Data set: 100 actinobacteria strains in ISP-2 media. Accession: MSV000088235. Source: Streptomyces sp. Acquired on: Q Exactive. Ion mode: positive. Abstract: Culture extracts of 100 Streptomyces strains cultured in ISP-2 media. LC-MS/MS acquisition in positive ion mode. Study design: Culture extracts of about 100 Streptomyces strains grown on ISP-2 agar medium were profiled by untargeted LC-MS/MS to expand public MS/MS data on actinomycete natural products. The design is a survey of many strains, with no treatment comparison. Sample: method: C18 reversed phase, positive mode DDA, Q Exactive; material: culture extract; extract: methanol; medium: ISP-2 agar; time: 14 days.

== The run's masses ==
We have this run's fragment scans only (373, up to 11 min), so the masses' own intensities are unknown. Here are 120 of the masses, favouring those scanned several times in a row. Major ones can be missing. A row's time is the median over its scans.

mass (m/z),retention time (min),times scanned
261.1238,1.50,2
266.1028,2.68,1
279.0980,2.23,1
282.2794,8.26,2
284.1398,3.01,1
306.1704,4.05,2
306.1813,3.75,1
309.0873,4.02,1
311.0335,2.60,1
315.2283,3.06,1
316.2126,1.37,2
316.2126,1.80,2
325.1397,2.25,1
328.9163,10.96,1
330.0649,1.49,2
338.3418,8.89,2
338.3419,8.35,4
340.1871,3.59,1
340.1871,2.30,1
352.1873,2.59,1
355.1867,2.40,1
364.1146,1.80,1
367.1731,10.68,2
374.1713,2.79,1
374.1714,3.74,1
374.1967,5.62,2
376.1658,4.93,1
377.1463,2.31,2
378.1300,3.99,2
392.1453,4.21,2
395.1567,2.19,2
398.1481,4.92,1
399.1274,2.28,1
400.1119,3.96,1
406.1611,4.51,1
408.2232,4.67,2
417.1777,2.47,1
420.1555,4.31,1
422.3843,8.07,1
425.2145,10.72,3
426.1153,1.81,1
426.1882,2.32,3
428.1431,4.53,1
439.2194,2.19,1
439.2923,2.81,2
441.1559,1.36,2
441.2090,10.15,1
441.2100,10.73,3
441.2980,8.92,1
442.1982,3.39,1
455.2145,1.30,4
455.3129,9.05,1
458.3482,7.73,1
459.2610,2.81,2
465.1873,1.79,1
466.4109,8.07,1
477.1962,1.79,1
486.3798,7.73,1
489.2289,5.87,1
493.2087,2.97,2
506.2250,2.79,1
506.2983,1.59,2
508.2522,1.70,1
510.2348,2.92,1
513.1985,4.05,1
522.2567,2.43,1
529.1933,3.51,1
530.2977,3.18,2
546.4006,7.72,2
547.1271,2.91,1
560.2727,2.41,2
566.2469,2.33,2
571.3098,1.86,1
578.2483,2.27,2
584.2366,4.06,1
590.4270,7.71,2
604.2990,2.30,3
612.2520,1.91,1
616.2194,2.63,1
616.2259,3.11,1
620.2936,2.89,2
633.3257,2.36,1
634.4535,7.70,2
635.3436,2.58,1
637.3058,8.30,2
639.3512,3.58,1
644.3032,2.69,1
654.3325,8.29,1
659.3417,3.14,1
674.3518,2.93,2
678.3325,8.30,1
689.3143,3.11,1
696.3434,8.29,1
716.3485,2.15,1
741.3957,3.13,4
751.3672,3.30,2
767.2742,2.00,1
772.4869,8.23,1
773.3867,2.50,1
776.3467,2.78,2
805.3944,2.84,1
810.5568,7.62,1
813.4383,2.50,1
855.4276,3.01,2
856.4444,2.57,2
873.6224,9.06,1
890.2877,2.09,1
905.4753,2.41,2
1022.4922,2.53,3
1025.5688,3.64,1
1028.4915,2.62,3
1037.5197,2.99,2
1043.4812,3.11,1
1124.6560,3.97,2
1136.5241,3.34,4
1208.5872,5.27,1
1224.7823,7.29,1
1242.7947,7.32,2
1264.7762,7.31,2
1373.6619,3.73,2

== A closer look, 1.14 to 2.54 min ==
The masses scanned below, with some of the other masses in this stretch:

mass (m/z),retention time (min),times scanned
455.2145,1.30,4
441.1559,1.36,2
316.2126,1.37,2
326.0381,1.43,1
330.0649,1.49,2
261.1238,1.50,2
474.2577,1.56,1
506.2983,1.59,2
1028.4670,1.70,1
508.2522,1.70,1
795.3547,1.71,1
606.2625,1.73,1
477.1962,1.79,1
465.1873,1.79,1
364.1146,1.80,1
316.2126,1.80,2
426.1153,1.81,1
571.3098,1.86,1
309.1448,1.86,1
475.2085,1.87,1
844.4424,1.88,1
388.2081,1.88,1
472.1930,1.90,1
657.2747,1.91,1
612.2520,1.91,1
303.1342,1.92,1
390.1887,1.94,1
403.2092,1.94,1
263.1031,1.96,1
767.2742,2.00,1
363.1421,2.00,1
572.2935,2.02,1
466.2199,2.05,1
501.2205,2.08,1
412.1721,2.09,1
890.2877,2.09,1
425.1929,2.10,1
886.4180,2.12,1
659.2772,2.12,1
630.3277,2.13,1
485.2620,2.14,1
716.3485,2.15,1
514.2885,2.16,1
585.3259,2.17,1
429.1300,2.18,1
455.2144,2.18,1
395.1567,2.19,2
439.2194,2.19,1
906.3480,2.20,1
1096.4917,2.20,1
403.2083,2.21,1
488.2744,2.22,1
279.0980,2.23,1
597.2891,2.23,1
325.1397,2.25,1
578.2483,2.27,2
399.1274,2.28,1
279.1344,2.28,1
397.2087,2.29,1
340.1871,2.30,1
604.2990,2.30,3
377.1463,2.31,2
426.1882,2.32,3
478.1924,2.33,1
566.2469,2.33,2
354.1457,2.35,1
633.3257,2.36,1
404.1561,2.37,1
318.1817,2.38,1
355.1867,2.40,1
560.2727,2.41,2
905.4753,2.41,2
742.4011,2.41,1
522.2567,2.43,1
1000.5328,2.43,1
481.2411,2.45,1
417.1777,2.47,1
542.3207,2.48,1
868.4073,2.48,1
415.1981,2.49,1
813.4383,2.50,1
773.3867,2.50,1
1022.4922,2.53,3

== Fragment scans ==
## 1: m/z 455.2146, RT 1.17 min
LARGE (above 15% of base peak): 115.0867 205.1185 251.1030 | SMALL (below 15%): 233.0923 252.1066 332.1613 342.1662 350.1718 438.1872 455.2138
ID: Likely formula C20H30N4O8 ([M+H]+, ion C20H31N4O8+). Likely class: Carboxylic acids and derivatives.
Peaks:
  115.0867 C5H11N2O+
  205.1185 C8H17N2O4+
  233.0923 C12H13N2O3+
  251.1030 C12H15N2O4+
  350.1718 C17H24N3O5+
  455.2138 C20H31N4O8+ precursor
Possible structures for C20H30N4O8 [M+H]+ (probability):
  0.19 CC(=O)N(O)CCCCC(NC(=O)C(CCCN)NC(=O)c1cccc(O)c1O)C(=O)O (in silico)
  0.81 other

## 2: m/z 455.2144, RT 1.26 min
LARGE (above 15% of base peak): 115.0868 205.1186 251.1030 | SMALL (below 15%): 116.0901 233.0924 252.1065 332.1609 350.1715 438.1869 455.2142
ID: Likely formula C20H30N4O8 ([M+H]+, ion C20H31N4O8+). Likely class: Carboxylic acids and derivatives.
Peaks:
  115.0868 C5H11N2O+
  205.1186 C8H17N2O4+
  233.0924 C12H13N2O3+
  251.1030 C12H15N2O4+
  350.1715 C17H24N3O5+
  455.2142 C20H31N4O8+ precursor
Possible structures for C20H30N4O8 [M+H]+ (probability):
  0.19 CC(=O)N(O)CCCCC(NC(=O)C(CCCN)NC(=O)c1cccc(O)c1O)C(=O)O (in silico)
  0.81 other

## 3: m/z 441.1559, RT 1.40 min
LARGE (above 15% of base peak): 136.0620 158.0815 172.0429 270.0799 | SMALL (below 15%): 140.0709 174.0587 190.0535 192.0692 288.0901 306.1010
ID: Low-mass fragments fit 158.0815 C7H12NO3+, 140.0709 C7H10NO2+. No confident formula. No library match.

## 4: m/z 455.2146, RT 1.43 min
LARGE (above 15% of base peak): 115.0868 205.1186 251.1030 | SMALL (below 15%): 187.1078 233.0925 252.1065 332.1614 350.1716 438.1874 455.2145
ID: Likely formula C20H30N4O8 ([M+H]+, ion C20H31N4O8+). Likely class: Carboxylic acids and derivatives.
Peaks:
  115.0868 C5H11N2O+
  205.1186 C8H17N2O4+
  233.0925 C12H13N2O3+
  251.1030 C12H15N2O4+
  350.1716 C17H24N3O5+
  455.2145 C20H31N4O8+ precursor
Possible structures for C20H30N4O8 [M+H]+ (probability):
  0.19 CC(=O)N(O)CCCCC(NC(=O)C(CCCN)NC(=O)c1cccc(O)c1O)C(=O)O (in silico)
  0.81 other

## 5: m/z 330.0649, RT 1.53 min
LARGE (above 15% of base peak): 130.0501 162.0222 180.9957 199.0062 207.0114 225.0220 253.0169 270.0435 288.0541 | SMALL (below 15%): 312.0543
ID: Likely formula C13H15NO7S ([M+H]+, ion C13H16NO7S+). Likely class: Carboxylic acids and derivatives.
Peaks:
  130.0501 C5H8NO3+
  162.0222 C5H8NO3S+
  180.9957 C8H5O3S+
  199.0062 C8H7O4S+
  207.0114 C10H7O3S+
  225.0220 C10H9O4S+
  253.0169 C11H9O5S+ loss of C2H7NO2
  270.0435 C11H12NO5S+ loss of C2H4O2
  288.0541 C11H14NO6S+ loss of C2H2O
  312.0543 C13H14NO6S+ loss of H2O

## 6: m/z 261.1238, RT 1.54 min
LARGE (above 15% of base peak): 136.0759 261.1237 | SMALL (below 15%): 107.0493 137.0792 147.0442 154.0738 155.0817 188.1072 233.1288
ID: Formula C14H16N2O3, ion [M+H]+. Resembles cyclo(tyrosyl-prolyl) (c1cc(CC2N=C(O)C3CCCN3C2=O)ccc1O) but not peak for peak; possibly an isomer. (Carboxylic acids and derivatives).
Peaks:
  107.0493 C7H7O+
  136.0759 C8H10NO+
  147.0442 C9H7O2+
  155.0817 C7H11N2O2+
  188.1072 C12H14NO+ loss of C2H3NO2
  233.1288 C13H17N2O2+ loss of CO
  261.1237 C14H17N2O3+ precursor

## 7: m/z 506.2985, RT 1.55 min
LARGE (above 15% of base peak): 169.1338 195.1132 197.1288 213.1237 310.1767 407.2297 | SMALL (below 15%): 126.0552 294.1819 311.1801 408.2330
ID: Likely formula C25H39N5O6 ([M+H]+, ion C25H40N5O6+). Likely class: Polypeptides.
Peaks:
  126.0552 C6H8NO2+
  169.1338 C9H17N2O+
  195.1132 C10H15N2O2+
  197.1288 C10H17N2O2+
  213.1237 C10H17N2O3+
  294.1819 C15H24N3O3+
  310.1767 C15H24N3O4+
  407.2297 C20H31N4O5+ loss of C5H9NO
Possible structures for C25H39N5O6 [M+H]+ (probability):
  0.20 CC(C)C(N)C(=O)N1CCCC1C(=O)N1CCCC1C(=O)N1CCCC1C(=O)N1CCCC1C(=O)O (in silico)
  0.80 other

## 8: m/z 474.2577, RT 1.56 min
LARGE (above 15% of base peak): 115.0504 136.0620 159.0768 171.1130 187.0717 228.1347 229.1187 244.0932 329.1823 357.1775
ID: Ion formula probably C20H36N5O8+.
Peaks:
  115.0504 C4H7N2O2+
  136.0620 C5H6N5+
  159.0768 C6H11N2O3+
  171.1130 C8H15N2O2+
  187.0717 C7H11N2O4+
  228.1347 C10H18N3O3+
  229.1187 C10H17N2O4+
  244.0932 C9H14N3O5+
  329.1823 C14H25N4O5+
  357.1775 C15H25N4O6+

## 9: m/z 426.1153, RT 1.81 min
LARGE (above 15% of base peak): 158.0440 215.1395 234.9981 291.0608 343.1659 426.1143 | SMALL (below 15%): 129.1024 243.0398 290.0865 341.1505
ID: Likely formula C14H22N5O7P ([M+Na]+, ion C14H22N5NaO7P+). Likely class: Purine nucleotides.
Peaks:
  129.1024 C6H13N2O+
  426.1143 C14H22N5NaO7P+ precursor

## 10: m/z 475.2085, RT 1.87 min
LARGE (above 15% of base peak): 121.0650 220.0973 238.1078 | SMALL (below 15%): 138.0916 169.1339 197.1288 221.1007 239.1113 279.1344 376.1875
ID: The ion at 238.1078 would be the monomer if this is a proton-bound dimer. Low-mass fragments fit 121.0650 C8H9O+. Ranked ion formulas (unconfirmed): C24H31N2O8+, score 0.27. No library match.

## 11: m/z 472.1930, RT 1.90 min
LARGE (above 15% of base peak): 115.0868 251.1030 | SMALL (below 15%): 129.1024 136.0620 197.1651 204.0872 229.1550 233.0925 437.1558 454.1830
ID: Mass differences fit H2O to 454.1830. Ranked ion formulas (unconfirmed): C20H30N3O10+, score 0.61. The first would be C20H29N3O10 as [M+H]+. Under C20H30N3O10+: assigned ions: 454.1830 C20H28N3O9+, 437.1558 C20H25N2O9+, 251.1030 C12H15N2O4+, 233.0925 C12H13N2O3+, 229.1550 C11H21N2O3+, 204.0872 C8H14NO5+, 197.1651 C11H21N2O+, 129.1024 C6H13N2O+, 115.0868 C5H11N2O+. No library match.

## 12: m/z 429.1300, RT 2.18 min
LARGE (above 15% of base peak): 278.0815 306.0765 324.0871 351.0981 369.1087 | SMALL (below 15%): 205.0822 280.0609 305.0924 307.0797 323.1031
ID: Mass differences fit C2H4O2 to 369.1087. Ranked ion formulas (unconfirmed): C21H21N2O8+, score 0.55. The first would be C21H20N2O8 as [M+H]+. Under C21H21N2O8+: peaks explained: 369.1087 C19H17N2O6+, 351.0981 C19H15N2O5+, 324.0871 C18H14NO5+, 323.1031 C18H15N2O4+, 306.0765 C18H12NO4+, 305.0924 C18H13N2O3+, 280.0609 C16H10NO4+, 278.0815 C17H12NO3+, 205.0822 C7H13N2O5+. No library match.

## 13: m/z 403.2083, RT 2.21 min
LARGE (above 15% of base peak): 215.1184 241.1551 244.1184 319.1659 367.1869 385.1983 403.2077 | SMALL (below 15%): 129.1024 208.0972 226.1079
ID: Likely formula C18H30N2O8 ([M+H]+, ion C18H31N2O8+). Likely class: Carboxylic acids and derivatives.
Peaks:
  129.1024 C6H13N2O+
  208.0972 C11H14NO3+
  215.1184 C13H15N2O+
  226.1079 C11H16NO4+
  241.1551 C12H21N2O3+
  244.1184 C11H18NO5+
  319.1659 C17H23N2O4+
  367.1869 C18H27N2O6+ loss of 2 H2O
  385.1983 C18H29N2O7+ loss of H2O
  403.2077 C18H31N2O8+ precursor

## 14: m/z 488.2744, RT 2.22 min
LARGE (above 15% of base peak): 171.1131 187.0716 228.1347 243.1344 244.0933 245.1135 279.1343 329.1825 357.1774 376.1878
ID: No confident formula. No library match.

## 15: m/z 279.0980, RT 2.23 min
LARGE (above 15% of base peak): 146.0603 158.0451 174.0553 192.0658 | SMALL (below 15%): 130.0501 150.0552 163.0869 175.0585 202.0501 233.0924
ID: Likely formula C13H14N2O5 ([M+H]+, ion C13H15N2O5+). Likely class: Organooxygen compounds.
Peaks:
  130.0501 C5H8NO3+
  146.0603 C9H8NO+
  150.0552 C8H8NO2+
  158.0451 C6H8NO4+
  163.0869 C9H11N2O+
  174.0553 C10H8NO2+
  192.0658 C10H10NO3+ loss of C3H5NO2
  202.0501 C11H8NO3+ loss of C2H7NO2
  233.0924 C12H13N2O3+ loss of CH2O2
Possible structures for C13H14N2O5 [M+H]+ (probability):
  0.15 2-acetamido-4-(2-formamidophenyl)-4-oxobutanoic acid, CC(=O)NC(CC(=O)c1ccccc1NC=O)C(=O)O (in silico)
  0.05 CC(=O)C(=O)NC(CC(=O)c1ccccc1N)C(=O)O
  0.80 other

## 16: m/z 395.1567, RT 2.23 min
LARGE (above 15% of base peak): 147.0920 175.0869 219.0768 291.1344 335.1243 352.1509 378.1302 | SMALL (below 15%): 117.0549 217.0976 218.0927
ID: Likely formula C17H22N4O7 ([M+H]+, ion C17H23N4O7+).
Peaks:
  117.0549 C5H9O3+
  147.0920 C9H11N2+
  175.0869 C10H11N2O+
  217.0976 C12H13N2O2+
  218.0927 C11H12N3O2+
  219.0768 C11H11N2O3+
  291.1344 C15H19N2O4+
  335.1243 C16H19N2O6+ loss of CH4N2O
  352.1509 C16H22N3O6+ loss of HNCO
  378.1302 C17H20N3O7+ loss of NH3
Possible structures for C17H22N4O7 [M+H]+ (probability):
  0.11 Cc1cc2nc(C(=O)NC(N)=O)c(=O)n(CC(O)C(O)C(O)CO)c2cc1C (in silico)
  0.89 other

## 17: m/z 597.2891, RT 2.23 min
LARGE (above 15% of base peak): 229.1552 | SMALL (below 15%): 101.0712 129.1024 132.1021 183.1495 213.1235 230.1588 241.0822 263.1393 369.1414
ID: Likely formula C26H40N6O10 ([M+H]+, ion C26H41N6O10+).
Peaks:
  101.0712 C4H9N2O+
  129.1024 C6H13N2O+
  132.1021 C6H14NO2+
  183.1495 C10H19N2O+
  213.1235 C10H17N2O3+
  229.1552 C11H21N2O3+
  263.1393 C14H19N2O3+
  369.1414 C15H21N4O7+
Possible structures for C26H40N6O10 [M+H]+ (probability):
  0.11 CCC(C)C(NC(=O)C1CCCN1C(=O)C(CCC(N)=O)NC(=O)C(CCC(=O)O)NC(=O)C1CCC(=O)N1)C(=O)O (in silico)
  0.03 CC(C)CC(NC(=O)C1CCCN1C(=O)C(CCC(N)=O)NC(=O)C(CCC(=O)O)NC(=O)C1CCC(=O)N1)C(=O)O (in silico)
  0.86 other

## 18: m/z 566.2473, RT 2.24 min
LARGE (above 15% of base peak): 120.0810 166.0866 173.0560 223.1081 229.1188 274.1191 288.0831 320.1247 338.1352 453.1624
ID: Likely formula C25H35N5O10 ([M+H]+, ion C25H36N5O10+). Likely class: Polypeptides.
Peaks:
  120.0810 C8H10N+
  166.0866 C9H12NO2+
  173.0560 C6H9N2O4+
  223.1081 C11H15N2O3+
  229.1188 C10H17N2O4+
  274.1191 C14H16N3O3+
  288.0831 C10H14N3O7+
  320.1247 C15H18N3O5+
  338.1352 C15H20N3O6+
  453.1624 C19H25N4O9+

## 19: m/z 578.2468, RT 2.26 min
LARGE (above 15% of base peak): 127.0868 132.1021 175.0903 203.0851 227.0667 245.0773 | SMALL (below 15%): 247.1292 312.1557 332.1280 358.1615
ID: Likely formula C23H39N5O10S ([M+H]+, ion C23H40N5O10S+).
Peaks:
  127.0868 C6H11N2O+
  132.1021 C6H14NO2+
  175.0903 C7H15N2OS+
  227.0667 C9H11N2O5+
  245.0773 C9H13N2O6+
  247.1292 C10H19N2O5+
  312.1557 C14H22N3O5+
  332.1280 C13H22N3O5S+
  358.1615 C15H24N3O7+

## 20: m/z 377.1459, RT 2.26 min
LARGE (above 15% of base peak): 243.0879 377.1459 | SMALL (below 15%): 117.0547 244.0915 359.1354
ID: Likely Riboflavin, Cc1cc2nc3c(=O)[nH]c(=O)nc-3n(CC(O)C(O)C(O)CO)c2cc1C (C17H20N4O6, [M+H]+). Likely class: Pteridines and derivatives.
Peaks:
  243.0879 C12H11N4O2+
  359.1354 C17H19N4O5+ loss of H2O
  377.1459 C17H21N4O6+ precursor
Possible structures for C17H20N4O6 [M+H]+ (probability):
  0.90 Riboflavin, Cc1cc2nc3c(=O)[nH]c(=O)nc-3n(CC(O)C(O)C(O)CO)c2cc1C
  0.10 other

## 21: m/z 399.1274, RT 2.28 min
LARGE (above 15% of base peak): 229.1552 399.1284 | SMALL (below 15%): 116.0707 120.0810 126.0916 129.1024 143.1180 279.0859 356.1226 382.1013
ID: Elutes with scan 20, and together they fit one molecule, C17H20N4O6, as [M+H]+ there and [M+Na]+ here. So this ion is probably C17H20N4NaO6+.
Peaks:
  116.0707 C5H10NO2+
  120.0810 C8H10N+
  126.0916 C7H12NO+
  129.1024 C6H13N2O+
  143.1180 C7H15N2O+
  356.1226 C16H19N3NaO5+ loss of HNCO
  382.1013 C17H17N3NaO6+ loss of NH3
  399.1284 C17H20N4NaO6+ precursor

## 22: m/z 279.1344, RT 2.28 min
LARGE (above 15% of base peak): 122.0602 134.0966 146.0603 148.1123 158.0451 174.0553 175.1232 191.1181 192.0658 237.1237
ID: Ion formula probably C14H19N2O4+.
Peaks:
  122.0602 C7H8NO+
  134.0966 C9H12N+
  146.0603 C9H8NO+
  148.1123 C10H14N+
  158.0451 C6H8NO4+
  174.0553 C10H8NO2+
  175.1232 C11H15N2+
  191.1181 C11H15N2O+ loss of C3H4O3
  192.0658 C10H10NO3+ loss of C4H9NO
  237.1237 C12H17N2O3+ loss of C2H2O

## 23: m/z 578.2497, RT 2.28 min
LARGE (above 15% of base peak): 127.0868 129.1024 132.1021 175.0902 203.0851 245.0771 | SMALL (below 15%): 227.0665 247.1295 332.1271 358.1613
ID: Likely formula C23H39N5O10S ([M+H]+, ion C23H40N5O10S+).
Peaks:
  127.0868 C6H11N2O+
  129.1024 C6H13N2O+
  132.1021 C6H14NO2+
  175.0902 C7H15N2OS+
  227.0665 C9H11N2O5+
  245.0771 C9H13N2O6+
  247.1295 C10H19N2O5+
  332.1271 C13H22N3O5S+
  358.1613 C15H24N3O7+

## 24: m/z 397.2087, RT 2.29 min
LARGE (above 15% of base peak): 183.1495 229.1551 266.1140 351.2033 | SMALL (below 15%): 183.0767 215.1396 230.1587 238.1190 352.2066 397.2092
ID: Likely formula C18H28N4O6 ([M+H]+, ion C18H29N4O6+). Likely class: Polypeptides.
Peaks:
  183.0767 C8H11N2O3+
  183.1495 C10H19N2O+
  215.1396 C10H19N2O3+
  229.1551 C11H21N2O3+
  238.1190 C11H16N3O3+
  266.1140 C12H16N3O4+
  351.2033 C17H27N4O4+ loss of CH2O2
  397.2092 C18H29N4O6+ precursor
Possible structures for C18H28N4O6 [M+H]+ (probability):
  0.18 CCC(C)C(NC(=O)C1CCCN1C(=O)CNC(=O)C1CCC(=O)N1)C(=O)O (in silico)
  0.05 CC(C)CC(NC(=O)C1CCCN1C(=O)CNC(=O)C1CCC(=O)N1)C(=O)O (in silico)
  0.77 other

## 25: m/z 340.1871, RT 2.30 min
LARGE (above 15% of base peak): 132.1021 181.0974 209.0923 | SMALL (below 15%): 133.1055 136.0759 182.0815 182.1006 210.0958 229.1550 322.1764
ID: Likely formula C16H25N3O5 ([M+H]+, ion C16H26N3O5+).
Peaks:
  132.1021 C6H14NO2+
  181.0974 C9H13N2O2+
  209.0923 C10H13N2O3+
  229.1550 C11H21N2O3+
Possible structures for C16H25N3O5 [M+H]+ (probability):
  0.07 CCC(C)C(NC(=O)C1CCCN1C(=O)C1CCC(=O)N1)C(=O)O (in silico)
  0.04 CC(C)CC(NC(=O)C1CCCN1C(=O)C1CCC(=O)N1)C(=O)O (in silico)
  0.89 other

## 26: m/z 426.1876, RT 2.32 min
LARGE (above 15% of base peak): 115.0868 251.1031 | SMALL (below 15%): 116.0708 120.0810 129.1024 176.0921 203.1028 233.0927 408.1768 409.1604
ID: Ion formula probably C19H28N3O8+.
Peaks:
  115.0868 C5H11N2O+
  116.0708 C5H10NO2+
  120.0810 C8H10N+
  129.1024 C6H13N2O+
  176.0921 C7H14NO4+
  203.1028 C8H15N2O4+
  233.0927 C12H13N2O3+
  251.1031 C12H15N2O4+
  408.1768 C19H26N3O7+ loss of H2O
  409.1604 C19H25N2O8+ loss of NH3

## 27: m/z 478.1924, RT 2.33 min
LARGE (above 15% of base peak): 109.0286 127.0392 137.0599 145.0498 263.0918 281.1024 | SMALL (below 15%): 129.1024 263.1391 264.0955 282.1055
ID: Formula C20H28O12, ion [M+NH4]+. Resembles 6-O-(Phenylacetyl)-alpha-D-glucopyranosyl alpha-D-glucopyranoside (O=C(Cc1ccccc1)OCC1OC(OC2OC(CO)C(O)C(O)C2O)C(O)C(O)C1O) but not peak for peak; possibly an isomer. Class: Organic oxygen compounds / Organooxygen compounds.
Peaks:
  109.0286 C6H5O2+
  127.0392 C6H7O3+
  137.0599 C8H9O2+
  145.0498 C6H9O4+
  281.1024 C14H17O6+

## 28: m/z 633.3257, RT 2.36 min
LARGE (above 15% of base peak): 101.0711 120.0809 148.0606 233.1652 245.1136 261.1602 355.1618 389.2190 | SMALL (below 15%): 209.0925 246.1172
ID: Likely formula C30H44N6O9 ([M+H]+, ion C30H45N6O9+). Likely class: Polypeptides.
Peaks:
  101.0711 C4H9N2O+
  120.0809 C8H10N+
  148.0606 C5H10NO4+
  209.0925 C10H13N2O3+
  233.1652 C14H21N2O+
  261.1602 C15H21N2O2+
  355.1618 C15H23N4O6+
Possible structures for C30H44N6O9 [M+H]+ (probability):
  0.10 CC(C)CC(NC(=O)C(N)Cc1ccccc1)C(=O)NC(CCC(N)=O)C(=O)N1CCCC1C(=O)NC(CCC(=O)O)C(=O)O (in silico)
  0.03 CCC(C)C(NC(=O)C(N)Cc1ccccc1)C(=O)NC(CCC(N)=O)C(=O)N1CCCC1C(=O)NC(CCC(=O)O)C(=O)O (in silico)
  0.87 other

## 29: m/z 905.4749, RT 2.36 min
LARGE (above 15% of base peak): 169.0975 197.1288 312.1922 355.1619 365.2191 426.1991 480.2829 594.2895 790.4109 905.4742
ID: No confident formula. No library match.

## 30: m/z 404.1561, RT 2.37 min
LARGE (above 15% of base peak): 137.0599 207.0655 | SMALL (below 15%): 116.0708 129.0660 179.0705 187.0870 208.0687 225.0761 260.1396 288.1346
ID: Likely formula C17H22O10 ([M+NH4]+, ion C17H26NO10+).
Peaks:
  137.0599 C8H9O2+
  179.0705 C10H11O3+
  207.0655 C11H11O4+
  225.0761 C11H13O5+
  260.1396 C16H20O3+•

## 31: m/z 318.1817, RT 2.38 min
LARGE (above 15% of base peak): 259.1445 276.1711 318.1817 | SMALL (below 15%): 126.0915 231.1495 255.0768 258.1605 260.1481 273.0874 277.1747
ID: Likely formula C17H23N3O3 ([M+H]+, ion C17H24N3O3+). Likely class: Carboxylic acids and derivatives.
Peaks:
  126.0915 C7H12NO+
  231.1495 C14H19N2O+ loss of C3H5NO2
  258.1605 C15H20N3O+ loss of C2H4O2
  259.1445 C15H19N2O2+ loss of C2H5NO
  276.1711 C15H22N3O2+ loss of C2H2O
  318.1817 C17H24N3O3+ precursor
Possible structures for C17H23N3O3 [M+H]+ (probability):
  0.17 CC(=O)NCCCCC1NC(=O)C(Cc2ccccc2)NC1=O (in silico)
  0.83 other

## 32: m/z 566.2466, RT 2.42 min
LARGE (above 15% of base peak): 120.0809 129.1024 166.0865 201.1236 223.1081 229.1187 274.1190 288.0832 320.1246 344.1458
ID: Likely formula C25H35N5O10 ([M+H]+, ion C25H36N5O10+). Likely class: Polypeptides.
Peaks:
  120.0809 C8H10N+
  129.1024 C6H13N2O+
  166.0865 C9H12NO2+
  201.1236 C9H17N2O3+
  223.1081 C11H15N2O3+
  229.1187 C10H17N2O4+
  274.1190 C14H16N3O3+
  288.0832 C10H14N3O7+
  320.1246 C15H18N3O5+
  344.1458 C14H22N3O7+

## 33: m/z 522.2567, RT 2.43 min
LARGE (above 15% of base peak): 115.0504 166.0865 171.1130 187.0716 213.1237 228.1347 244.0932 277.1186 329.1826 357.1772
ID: Low-mass fragments fit 115.0504 C4H7N2O2+. No confident formula. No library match.

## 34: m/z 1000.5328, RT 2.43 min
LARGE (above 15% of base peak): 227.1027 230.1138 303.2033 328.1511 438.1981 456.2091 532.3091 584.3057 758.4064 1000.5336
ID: No confident formula. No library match.

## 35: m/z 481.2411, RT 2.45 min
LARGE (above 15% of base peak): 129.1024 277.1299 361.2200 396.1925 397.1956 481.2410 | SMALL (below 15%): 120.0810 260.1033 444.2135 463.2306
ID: Mass differences fit H2O to 463.2306. Low-mass fragments fit 129.1024 C6H13N2O+, 120.0810 C8H10N+. Ranked ion formulas (unconfirmed): C21H33N6O7+, score 0.11. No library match.

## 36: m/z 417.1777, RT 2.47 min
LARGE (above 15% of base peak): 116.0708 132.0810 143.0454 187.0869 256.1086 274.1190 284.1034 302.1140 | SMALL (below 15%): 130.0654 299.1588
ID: [M+H]+ of C20H24N4O6; probably NC(CC(=O)O)C(=O)NC(Cc1c[nH]c2ccccc12)C(=O)N1CCCC1C(=O)O or a near isomer. Likely class: Carboxylic acids and derivatives.
Peaks:
  116.0708 C5H10NO2+
  130.0654 C9H8N+
  132.0810 C9H10N+
  143.0454 C5H7N2O3+
  187.0869 C11H11N2O+
  256.1086 C14H14N3O2+
  274.1190 C14H16N3O3+
  284.1034 C15H14N3O3+
  302.1140 C15H16N3O4+

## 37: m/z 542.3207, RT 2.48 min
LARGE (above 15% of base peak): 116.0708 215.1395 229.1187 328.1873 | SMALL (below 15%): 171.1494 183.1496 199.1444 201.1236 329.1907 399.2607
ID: Ion formula probably C25H44N5O8+. A better scan would help confirm this.
Peaks:
  116.0708 C5H10NO2+
  171.1494 C9H19N2O+
  183.1496 C10H19N2O+
  199.1444 C10H19N2O2+
  201.1236 C9H17N2O3+
  215.1395 C10H19N2O3+
  229.1187 C10H17N2O4+
  328.1873 C15H26N3O5+
  399.2607 C19H35N4O5+
Possible structures for C25H43N5O8 [M+H]+ (probability):
  0.18 CC(C)CC(N)C(=O)NC(CC(=O)O)C(=O)NC(C(=O)N1CCCC1C(=O)NC(C(=O)O)C(C)C)C(C)C
  0.07 CC(C)C(NC(=O)C1CCCN1C(=O)C(NC(=O)C(NC(=O)C(N)CCC(=O)O)C(C)C)C(C)C)C(=O)O
  0.75 other

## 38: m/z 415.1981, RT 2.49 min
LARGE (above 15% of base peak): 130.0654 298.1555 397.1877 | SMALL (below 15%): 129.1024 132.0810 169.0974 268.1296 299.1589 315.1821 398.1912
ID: Likely formula C21H26N4O5 ([M+H]+, ion C21H27N4O5+). Likely class: Carboxylic acids and derivatives.
Peaks:
  129.1024 C6H13N2O+
  130.0654 C9H8N+
  132.0810 C9H10N+
  169.0974 C8H13N2O2+
  268.1296 C12H18N3O4+
  298.1555 C17H20N3O2+
  315.1821 C17H23N4O2+
  397.1877 C21H25N4O4+ loss of H2O
Possible structures for C21H26N4O5 [M+H]+ (probability):
  0.18 O=C(O)CCC(=O)NCCCCC1NC(=O)C(Cc2c[nH]c3ccccc23)NC1=O (in silico)
  0.82 other

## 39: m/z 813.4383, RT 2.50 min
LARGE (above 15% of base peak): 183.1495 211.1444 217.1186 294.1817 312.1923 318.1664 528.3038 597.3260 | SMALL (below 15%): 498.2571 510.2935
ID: Likely formula C36H60N8O13 ([M+H]+, ion C36H61N8O13+).
Peaks:
  183.1495 C10H19N2O+
  211.1444 C11H19N2O2+
  294.1817 C15H24N3O3+

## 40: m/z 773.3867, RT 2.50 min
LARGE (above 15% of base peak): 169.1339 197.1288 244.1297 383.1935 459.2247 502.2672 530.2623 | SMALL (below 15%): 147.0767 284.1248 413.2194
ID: Low-mass fragments fit 169.1339 C9H17N2O+, 147.0767 C5H11N2O3+. No confident formula. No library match.

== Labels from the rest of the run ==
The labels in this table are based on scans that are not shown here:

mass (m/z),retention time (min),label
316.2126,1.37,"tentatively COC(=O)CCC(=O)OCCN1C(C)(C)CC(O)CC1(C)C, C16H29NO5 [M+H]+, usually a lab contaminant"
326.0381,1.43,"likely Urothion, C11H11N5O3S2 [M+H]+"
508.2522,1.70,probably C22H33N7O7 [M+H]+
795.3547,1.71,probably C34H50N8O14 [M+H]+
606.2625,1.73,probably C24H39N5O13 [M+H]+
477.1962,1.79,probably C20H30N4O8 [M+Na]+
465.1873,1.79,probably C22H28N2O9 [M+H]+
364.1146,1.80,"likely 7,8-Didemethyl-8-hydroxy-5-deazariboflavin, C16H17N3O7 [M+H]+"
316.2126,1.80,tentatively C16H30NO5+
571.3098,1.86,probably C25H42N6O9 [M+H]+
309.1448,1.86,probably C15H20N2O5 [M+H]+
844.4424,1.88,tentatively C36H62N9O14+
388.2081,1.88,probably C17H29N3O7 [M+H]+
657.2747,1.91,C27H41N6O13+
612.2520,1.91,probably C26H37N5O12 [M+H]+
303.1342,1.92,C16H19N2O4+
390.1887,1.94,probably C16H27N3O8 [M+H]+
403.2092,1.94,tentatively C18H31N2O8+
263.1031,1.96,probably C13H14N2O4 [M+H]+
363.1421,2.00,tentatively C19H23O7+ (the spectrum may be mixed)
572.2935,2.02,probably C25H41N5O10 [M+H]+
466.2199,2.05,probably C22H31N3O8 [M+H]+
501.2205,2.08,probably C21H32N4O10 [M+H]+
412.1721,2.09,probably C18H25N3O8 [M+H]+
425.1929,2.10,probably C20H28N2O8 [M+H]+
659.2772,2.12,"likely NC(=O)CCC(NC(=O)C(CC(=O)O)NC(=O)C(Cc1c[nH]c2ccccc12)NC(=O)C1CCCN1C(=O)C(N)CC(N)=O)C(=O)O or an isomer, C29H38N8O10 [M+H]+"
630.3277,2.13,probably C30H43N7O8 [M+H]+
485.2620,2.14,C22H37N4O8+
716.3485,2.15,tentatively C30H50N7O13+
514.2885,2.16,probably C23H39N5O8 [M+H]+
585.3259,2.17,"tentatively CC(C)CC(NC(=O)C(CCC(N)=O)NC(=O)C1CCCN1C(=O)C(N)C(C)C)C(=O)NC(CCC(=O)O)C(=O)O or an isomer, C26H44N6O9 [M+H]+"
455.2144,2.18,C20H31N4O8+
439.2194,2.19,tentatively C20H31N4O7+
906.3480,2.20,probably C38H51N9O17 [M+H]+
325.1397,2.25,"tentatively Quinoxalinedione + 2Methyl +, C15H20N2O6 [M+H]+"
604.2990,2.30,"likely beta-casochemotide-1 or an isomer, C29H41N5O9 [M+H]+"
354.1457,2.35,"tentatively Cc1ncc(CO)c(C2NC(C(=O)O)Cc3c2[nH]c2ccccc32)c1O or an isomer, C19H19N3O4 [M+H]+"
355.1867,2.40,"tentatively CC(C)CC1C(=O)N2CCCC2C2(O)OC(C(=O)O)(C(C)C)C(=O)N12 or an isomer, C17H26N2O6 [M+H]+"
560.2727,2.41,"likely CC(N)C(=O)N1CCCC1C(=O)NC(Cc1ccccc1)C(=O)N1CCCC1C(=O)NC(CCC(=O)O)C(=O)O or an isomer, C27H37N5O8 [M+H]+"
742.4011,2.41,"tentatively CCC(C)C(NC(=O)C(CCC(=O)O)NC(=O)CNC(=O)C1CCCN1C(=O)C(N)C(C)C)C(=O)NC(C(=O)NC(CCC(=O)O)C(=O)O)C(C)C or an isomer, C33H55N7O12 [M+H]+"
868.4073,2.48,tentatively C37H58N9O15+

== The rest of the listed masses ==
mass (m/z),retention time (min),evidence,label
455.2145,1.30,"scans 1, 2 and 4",probably C20H30N4O8 [M+H]+
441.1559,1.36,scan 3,not assigned
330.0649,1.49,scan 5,probably C13H15NO7S [M+H]+
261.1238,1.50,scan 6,"tentatively cyclo(tyrosyl-prolyl) or an isomer, C14H16N2O3 [M+H]+"
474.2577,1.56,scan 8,tentatively C20H36N5O8+
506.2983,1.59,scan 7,probably C25H39N5O6 [M+H]+
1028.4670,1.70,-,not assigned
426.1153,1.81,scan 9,probably C14H22N5O7P [M+Na]+
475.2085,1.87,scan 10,not assigned
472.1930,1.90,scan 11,not assigned
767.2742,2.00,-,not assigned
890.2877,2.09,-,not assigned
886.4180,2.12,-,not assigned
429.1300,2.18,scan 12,not assigned
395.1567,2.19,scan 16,probably C17H22N4O7 [M+H]+
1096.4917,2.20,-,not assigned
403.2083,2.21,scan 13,probably C18H30N2O8 [M+H]+
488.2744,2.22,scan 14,not assigned
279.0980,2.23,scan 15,probably C13H14N2O5 [M+H]+
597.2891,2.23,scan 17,probably C26H40N6O10 [M+H]+
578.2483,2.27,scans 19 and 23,probably C23H39N5O10S [M+H]+
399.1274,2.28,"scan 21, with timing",probably [M+Na]+ of the molecule that gives 377.1463 (likely Riboflavin)
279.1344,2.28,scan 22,tentatively C14H19N2O4+
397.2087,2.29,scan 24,probably C18H28N4O6 [M+H]+
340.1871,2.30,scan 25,probably C16H25N3O5 [M+H]+
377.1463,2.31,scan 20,"likely Riboflavin, C17H20N4O6 [M+H]+"
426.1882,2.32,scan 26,tentatively C19H28N3O8+
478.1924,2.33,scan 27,"tentatively 6-O-(Phenylacetyl)-alpha-D-glucopyranosyl alpha-D-glucopyranoside or an isomer, C20H28O12 [M+NH4]+"
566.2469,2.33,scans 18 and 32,probably C25H35N5O10 [M+H]+
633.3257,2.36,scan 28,probably C30H44N6O9 [M+H]+
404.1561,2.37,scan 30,probably C17H22O10 [M+NH4]+
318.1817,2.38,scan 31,probably C17H23N3O3 [M+H]+
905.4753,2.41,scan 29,not assigned
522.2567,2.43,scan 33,not assigned
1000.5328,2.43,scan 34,not assigned
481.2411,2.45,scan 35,not assigned
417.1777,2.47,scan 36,"likely NC(CC(=O)O)C(=O)NC(Cc1c[nH]c2ccccc12)C(=O)N1CCCC1C(=O)O or an isomer, C20H24N4O6 [M+H]+"
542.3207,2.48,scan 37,tentatively C25H44N5O8+
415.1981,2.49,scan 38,probably C21H26N4O5 [M+H]+
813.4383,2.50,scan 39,probably C36H60N8O13 [M+H]+
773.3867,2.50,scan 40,not assigned
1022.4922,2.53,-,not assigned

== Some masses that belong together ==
- At 2.31 min, 2 masses probably come from one molecule, likely Riboflavin (C17H20N4O6): 377.1463 [M+H]+ and 399.1274 [M+Na]+.